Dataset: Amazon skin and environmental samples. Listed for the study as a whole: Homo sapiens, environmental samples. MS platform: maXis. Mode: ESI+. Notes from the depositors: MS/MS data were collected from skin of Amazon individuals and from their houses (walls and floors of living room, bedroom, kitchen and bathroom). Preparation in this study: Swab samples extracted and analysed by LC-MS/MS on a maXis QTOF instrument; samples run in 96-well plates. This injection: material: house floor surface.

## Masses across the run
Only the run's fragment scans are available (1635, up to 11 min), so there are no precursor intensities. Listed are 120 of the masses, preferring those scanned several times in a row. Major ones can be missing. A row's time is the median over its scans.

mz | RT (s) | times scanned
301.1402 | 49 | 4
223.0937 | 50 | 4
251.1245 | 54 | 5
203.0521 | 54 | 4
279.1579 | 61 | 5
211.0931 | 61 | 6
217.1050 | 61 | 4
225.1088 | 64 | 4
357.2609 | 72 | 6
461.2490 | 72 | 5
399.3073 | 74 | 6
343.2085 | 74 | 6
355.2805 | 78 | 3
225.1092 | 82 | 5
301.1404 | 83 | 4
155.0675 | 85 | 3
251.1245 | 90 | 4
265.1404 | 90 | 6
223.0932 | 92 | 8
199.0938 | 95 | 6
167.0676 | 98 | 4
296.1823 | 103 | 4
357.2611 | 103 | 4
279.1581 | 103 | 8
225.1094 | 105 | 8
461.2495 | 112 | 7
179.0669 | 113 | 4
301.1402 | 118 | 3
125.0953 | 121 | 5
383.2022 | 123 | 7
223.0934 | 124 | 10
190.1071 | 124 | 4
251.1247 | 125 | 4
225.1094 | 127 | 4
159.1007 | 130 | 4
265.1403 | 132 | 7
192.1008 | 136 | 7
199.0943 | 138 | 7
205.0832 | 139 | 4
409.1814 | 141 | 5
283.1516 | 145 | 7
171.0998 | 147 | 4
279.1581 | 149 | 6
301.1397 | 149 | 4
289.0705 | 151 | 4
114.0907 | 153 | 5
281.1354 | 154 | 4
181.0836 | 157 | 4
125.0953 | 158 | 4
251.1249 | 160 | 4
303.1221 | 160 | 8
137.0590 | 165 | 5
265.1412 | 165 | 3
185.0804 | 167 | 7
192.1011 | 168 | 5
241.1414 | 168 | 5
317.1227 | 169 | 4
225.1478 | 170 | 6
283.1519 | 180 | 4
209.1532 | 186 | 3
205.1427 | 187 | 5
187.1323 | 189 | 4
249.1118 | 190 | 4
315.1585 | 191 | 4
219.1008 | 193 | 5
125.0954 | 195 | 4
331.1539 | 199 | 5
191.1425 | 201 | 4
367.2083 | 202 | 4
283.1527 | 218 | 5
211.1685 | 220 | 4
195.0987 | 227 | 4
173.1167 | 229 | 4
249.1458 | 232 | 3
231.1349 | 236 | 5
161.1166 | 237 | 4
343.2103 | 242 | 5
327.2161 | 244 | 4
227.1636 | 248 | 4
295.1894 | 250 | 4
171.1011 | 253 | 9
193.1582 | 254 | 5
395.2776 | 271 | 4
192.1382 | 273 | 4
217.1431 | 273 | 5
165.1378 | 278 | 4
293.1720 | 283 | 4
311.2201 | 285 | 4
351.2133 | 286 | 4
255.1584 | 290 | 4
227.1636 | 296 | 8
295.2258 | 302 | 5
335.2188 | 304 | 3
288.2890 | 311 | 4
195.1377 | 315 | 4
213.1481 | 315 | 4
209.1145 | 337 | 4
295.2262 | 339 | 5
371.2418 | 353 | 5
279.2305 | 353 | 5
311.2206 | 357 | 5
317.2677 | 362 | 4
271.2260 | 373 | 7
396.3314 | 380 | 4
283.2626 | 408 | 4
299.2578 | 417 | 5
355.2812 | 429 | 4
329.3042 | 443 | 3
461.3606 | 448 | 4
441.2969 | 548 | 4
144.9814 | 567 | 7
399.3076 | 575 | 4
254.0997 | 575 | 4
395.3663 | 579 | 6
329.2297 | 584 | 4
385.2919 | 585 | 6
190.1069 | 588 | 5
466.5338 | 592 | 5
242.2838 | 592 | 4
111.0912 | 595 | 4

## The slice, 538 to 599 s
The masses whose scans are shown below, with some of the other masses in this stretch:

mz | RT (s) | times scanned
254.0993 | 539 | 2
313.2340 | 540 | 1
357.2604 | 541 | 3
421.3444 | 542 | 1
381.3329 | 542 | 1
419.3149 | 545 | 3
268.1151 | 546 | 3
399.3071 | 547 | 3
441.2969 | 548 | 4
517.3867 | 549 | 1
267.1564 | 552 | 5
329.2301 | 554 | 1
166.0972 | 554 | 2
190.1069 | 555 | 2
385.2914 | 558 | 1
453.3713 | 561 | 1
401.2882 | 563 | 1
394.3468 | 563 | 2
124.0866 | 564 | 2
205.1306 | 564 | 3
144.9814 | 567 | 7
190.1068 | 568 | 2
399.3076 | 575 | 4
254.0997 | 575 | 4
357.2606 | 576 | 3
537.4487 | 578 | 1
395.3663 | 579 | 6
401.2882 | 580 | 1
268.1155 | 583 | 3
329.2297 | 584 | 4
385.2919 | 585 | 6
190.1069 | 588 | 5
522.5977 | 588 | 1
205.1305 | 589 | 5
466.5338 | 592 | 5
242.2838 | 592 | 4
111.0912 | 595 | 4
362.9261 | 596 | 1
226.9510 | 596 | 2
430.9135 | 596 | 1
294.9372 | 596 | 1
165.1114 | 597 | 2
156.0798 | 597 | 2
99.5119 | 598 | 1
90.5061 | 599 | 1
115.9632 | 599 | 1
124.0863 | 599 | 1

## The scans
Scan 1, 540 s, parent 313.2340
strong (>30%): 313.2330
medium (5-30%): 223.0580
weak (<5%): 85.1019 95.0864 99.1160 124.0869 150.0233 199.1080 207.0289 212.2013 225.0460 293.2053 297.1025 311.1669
Fragments with one fitting formula: 99.1160 C7H15+, 95.0864 C7H11+, 85.1019 C6H13+.

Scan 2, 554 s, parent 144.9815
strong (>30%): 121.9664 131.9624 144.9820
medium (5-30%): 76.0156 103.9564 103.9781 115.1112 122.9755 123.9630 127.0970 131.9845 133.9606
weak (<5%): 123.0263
Likely inorganic or metal-containing ion.

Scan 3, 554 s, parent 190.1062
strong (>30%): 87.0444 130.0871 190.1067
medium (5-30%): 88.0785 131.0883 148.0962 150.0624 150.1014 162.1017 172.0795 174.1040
Ion formula C8H16NO4+; adduct and structure open. A better scan would help confirm this.
Assigned peaks: 87.0444 = C4H7O2+ (C4H9NO2 lost); 130.0871 = C6H12NO2+ (C2H4O2 lost); 148.0962 = C6H14NO3+ (C2H2O lost); 190.1067 = precursor

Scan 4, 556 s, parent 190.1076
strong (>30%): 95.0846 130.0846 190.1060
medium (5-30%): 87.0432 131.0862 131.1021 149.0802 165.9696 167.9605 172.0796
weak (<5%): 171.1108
Ion formula probably C8H16NO4+.

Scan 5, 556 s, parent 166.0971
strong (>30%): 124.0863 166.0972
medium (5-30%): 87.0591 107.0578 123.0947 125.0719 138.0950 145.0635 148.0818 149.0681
C8H12N3O+; most likely C8H11N3O as [M+H]+. No structure assigned. A better scan would help confirm this.
Possible structures for C8H11N3O [M+H]+ (probability): N-(2,5-dimethylpyrimidin-4-yl)acetamide, CC(=O)Nc1nc(C)ncc1C (in silico), p=7%; CC(=O)Nc1cnc(C)nc1C (in silico), p=3%; CC(=O)Nc1nc(C)cnc1C (in silico), p=3%; something else, p=87%
Assigned peaks: 124.0863 = C6H10N3+ (C2H2O lost); 125.0719 = C6H9N2O+ (C2H3N lost); 166.0972 = precursor

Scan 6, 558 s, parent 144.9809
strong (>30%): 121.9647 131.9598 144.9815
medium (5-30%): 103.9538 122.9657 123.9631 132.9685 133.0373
Likely inorganic or metal-containing ion.

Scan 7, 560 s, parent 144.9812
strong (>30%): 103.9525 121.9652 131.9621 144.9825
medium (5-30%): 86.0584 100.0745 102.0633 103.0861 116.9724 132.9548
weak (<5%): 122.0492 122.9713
Likely inorganic or metal-containing ion.

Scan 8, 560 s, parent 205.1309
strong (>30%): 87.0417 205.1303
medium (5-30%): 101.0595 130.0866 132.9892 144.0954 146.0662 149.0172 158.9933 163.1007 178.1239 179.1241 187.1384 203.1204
Fragments with one fitting formula: 130.0866 C6H12NO2+. Ranked ion formulas (unconfirmed): C7H17N4O3+ 0.22.

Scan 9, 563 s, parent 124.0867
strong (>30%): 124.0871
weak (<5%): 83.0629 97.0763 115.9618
Ion formula probably C6H10N3+.

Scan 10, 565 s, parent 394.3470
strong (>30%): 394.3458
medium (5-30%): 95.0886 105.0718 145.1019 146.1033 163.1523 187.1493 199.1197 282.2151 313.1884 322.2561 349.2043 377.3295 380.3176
Fragments with one fitting formula: 145.1019 C11H13+.

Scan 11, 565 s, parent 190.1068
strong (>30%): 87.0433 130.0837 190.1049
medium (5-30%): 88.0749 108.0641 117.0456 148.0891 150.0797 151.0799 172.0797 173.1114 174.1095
Fragments with one fitting formula: 88.0749 C4H10NO+, 87.0433 C4H7O2+.

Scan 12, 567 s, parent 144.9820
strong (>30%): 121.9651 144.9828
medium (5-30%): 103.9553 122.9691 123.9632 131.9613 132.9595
Likely inorganic or metal-containing ion.

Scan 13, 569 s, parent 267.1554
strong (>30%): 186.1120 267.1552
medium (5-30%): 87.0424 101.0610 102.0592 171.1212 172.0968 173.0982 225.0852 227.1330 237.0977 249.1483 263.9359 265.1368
Unknown.

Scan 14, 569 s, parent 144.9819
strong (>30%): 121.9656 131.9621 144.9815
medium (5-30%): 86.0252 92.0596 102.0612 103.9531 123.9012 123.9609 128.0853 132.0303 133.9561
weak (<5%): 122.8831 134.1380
Likely iron adduct ion: FeC3H7NO2+.

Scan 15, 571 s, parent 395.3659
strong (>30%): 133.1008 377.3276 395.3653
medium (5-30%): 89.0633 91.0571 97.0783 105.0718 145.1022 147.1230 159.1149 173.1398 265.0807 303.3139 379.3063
Ion formula probably C29H47+. This spectrum alone may not be enough to confirm it. Much of the strong signal is not assigned to this ion.

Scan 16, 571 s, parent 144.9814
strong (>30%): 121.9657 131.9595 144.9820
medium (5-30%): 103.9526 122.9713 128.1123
Likely inorganic or metal-containing ion.

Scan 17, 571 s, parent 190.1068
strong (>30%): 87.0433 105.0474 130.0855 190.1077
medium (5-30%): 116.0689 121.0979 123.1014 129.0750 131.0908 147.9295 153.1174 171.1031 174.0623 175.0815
Ion formula C8H16NO4+; adduct and structure open. A better scan would help confirm this.

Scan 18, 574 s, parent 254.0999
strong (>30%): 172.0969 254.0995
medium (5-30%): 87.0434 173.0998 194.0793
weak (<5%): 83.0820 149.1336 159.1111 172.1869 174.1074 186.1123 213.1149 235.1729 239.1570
[M+Na]+ of C10H17NO5; best candidate, uncertain: 2-[acetyl(2-acetyloxyethyl)amino]ethyl acetate, CC(=O)OCCN(CCOC(C)=O)C(C)=O. Class: Carboxylic acids and derivatives. A better scan would help confirm this.
Possible structures for C10H17NO5 [M+Na]+ (probability): 2-[acetyl(2-acetyloxyethyl)amino]ethyl acetate, CC(=O)OCCN(CCOC(C)=O)C(C)=O, p=55%; something else, p=45%
Assigned peaks: 87.0434 = C4H7O2+ (C6H10NNaO3 lost); 172.0969 = C8H14NO3+ (C2H3NaO2 lost); 186.1123 = C9H16NO3+ (CHNaO2 lost); 194.0793 = C8H13NNaO3+ (C2H4O2 lost); 254.0995 = precursor

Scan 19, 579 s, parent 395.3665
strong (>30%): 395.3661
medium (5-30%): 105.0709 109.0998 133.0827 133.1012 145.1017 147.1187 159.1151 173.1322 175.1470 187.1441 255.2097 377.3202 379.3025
Ion formula probably C29H47+.

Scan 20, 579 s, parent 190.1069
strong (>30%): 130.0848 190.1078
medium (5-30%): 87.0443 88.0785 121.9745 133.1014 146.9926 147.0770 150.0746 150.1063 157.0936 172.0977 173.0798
Ion formula probably C8H16NO4+.

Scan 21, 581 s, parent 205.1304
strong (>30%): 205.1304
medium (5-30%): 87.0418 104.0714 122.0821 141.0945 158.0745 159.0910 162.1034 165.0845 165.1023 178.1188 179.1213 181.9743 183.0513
Ion formula probably C10H18N2NaO+. This spectrum alone may not be enough to confirm it.

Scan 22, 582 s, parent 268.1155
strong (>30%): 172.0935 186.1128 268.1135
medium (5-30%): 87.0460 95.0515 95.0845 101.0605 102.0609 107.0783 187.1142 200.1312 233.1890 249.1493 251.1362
Ion formula probably C11H19NNaO5+.

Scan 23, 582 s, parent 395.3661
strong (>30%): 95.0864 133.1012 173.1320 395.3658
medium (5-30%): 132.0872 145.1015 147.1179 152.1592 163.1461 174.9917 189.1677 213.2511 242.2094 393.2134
Ion formula probably C24H47N2O2+. This spectrum alone may not be enough to confirm it.

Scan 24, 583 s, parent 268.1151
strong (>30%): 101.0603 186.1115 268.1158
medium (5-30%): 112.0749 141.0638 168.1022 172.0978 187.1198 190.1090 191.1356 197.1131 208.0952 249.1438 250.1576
Ion formula probably C11H19NNaO5+. A better scan would help confirm this.
Possible structures for C11H19NO5 [M+Na]+ (probability): CC(=O)OCCCN(CCOC(C)=O)C(C)=O (in silico), p=7%; CC(=O)OCCN1CCC(O)C1COC(C)=O, p=4%; something else, p=89%
Assigned peaks: 101.0603 = C5H9O2+ (C6H10NNaO3 lost); 112.0749 = C6H10NO+ (C5H9NaO4 lost); 168.1022 = C9H14NO2+ (C2H5NaO3 lost); 172.0978 = C8H14NO3+ (C3H5NaO2 lost); 186.1115 = C9H16NO3+ (C2H3NaO2 lost); 208.0952 = C9H15NNaO3+ (C2H4O2 lost); 268.1158 = precursor

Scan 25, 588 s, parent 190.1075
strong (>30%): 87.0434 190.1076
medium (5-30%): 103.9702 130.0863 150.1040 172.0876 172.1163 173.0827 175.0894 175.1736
Ion formula C8H16NO4+; adduct and structure open.

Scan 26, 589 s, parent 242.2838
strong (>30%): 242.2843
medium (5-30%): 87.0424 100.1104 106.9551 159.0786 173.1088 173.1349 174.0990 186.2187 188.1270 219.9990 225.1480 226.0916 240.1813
Ion formula C16H36N+; adduct and structure open. A better scan would help confirm this.

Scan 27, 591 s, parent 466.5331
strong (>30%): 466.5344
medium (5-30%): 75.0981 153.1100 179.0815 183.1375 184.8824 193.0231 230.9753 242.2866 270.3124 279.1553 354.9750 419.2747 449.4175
Ion formula probably C32H68N+. A better scan would help confirm this.

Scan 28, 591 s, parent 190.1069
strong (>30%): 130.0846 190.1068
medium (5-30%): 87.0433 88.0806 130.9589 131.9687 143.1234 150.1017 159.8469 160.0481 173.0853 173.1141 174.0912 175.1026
Ion formula probably C8H16NO4+. A better scan would help confirm this. Much of the strong signal is not assigned to this ion.

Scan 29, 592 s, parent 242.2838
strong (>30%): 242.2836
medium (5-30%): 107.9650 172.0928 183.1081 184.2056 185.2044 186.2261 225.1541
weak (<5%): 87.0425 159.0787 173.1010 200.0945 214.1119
Ion formula probably C16H36N+.

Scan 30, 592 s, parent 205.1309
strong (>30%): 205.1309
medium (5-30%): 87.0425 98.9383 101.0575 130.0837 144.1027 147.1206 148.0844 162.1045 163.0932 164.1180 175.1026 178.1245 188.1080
Fragments with one fitting formula: 144.1027 C7H14NO2+.

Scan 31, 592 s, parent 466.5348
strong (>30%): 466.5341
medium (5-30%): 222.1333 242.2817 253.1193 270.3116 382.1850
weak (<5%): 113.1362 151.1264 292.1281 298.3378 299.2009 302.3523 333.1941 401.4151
Ion formula probably C32H68N+.

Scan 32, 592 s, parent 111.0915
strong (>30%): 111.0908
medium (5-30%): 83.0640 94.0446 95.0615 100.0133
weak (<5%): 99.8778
Ion formula probably C6H11N2+.

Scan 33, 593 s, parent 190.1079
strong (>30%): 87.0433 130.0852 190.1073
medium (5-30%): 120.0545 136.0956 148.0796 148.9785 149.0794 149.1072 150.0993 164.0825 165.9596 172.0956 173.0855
Ion formula C8H16NO4+; adduct and structure open. A better scan would help confirm this.

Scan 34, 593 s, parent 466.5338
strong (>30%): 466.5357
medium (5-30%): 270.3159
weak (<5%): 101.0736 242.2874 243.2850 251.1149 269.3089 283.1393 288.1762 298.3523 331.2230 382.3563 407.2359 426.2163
Ion formula probably C32H68N+.

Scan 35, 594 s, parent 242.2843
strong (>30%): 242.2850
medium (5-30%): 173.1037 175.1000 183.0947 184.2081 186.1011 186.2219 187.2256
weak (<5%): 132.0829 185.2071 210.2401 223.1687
Ion formula probably C16H36N+.

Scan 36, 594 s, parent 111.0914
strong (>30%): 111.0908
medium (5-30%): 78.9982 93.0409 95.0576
Ion formula probably C6H11N2+.

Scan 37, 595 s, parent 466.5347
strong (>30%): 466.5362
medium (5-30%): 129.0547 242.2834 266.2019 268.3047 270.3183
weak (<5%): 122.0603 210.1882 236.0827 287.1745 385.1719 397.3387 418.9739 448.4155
Ion formula C32H68N+; adduct and structure open.

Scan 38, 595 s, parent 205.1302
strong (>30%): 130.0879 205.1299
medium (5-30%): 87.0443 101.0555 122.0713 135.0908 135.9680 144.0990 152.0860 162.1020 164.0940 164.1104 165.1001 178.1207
Fragments with one fitting formula: 162.1020 C9H12N3+.

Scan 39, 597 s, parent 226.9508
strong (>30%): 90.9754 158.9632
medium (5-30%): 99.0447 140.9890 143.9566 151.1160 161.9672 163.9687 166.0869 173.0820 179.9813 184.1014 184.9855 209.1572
Likely salt cluster ion. A better scan would help confirm this.

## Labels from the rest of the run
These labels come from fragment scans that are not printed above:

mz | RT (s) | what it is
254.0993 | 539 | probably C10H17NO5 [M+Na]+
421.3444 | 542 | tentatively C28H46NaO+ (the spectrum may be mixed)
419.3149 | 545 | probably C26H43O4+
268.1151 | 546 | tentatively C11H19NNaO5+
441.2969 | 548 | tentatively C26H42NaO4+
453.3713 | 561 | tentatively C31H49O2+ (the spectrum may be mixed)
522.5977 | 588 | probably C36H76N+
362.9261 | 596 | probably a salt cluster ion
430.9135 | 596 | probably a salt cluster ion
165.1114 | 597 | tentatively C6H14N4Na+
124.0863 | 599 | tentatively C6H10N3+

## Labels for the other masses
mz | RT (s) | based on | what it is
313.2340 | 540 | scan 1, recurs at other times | unlabelled (perhaps background, or a peak's tail)
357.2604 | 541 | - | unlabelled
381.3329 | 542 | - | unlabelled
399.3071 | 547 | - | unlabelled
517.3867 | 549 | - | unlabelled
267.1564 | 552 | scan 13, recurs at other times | unlabelled (perhaps background, or a peak's tail)
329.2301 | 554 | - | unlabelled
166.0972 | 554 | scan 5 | probably C8H11N3O [M+H]+
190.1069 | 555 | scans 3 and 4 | probably C8H16NO4+
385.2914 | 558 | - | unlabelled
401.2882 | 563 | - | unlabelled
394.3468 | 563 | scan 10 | unlabelled
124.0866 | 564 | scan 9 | tentatively C6H10N3+
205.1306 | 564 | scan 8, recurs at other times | unlabelled (perhaps background, or a peak's tail)
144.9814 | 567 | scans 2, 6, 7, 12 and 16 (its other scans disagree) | probably an inorganic or metal-containing ion
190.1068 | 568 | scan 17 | probably C8H16NO4+
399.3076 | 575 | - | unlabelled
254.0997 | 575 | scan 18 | tentatively 2-[acetyl(2-acetyloxyethyl)amino]ethyl acetate, C10H17NO5 [M+Na]+, usually a lab contaminant
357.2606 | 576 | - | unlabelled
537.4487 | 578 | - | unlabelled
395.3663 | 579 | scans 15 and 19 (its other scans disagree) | tentatively C29H47+ (the spectrum may be mixed)
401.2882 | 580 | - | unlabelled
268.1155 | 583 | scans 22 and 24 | tentatively C11H19NNaO5+
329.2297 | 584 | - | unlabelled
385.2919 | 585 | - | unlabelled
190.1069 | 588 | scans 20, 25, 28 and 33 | tentatively C8H16NO4+
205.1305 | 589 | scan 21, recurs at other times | tentatively C10H18N2NaO+ (perhaps background, or a peak's tail)
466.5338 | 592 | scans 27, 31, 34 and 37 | tentatively C32H68N+
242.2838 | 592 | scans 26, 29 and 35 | probably C16H36N+
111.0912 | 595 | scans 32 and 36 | tentatively C6H11N2+
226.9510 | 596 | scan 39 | probably a salt cluster ion
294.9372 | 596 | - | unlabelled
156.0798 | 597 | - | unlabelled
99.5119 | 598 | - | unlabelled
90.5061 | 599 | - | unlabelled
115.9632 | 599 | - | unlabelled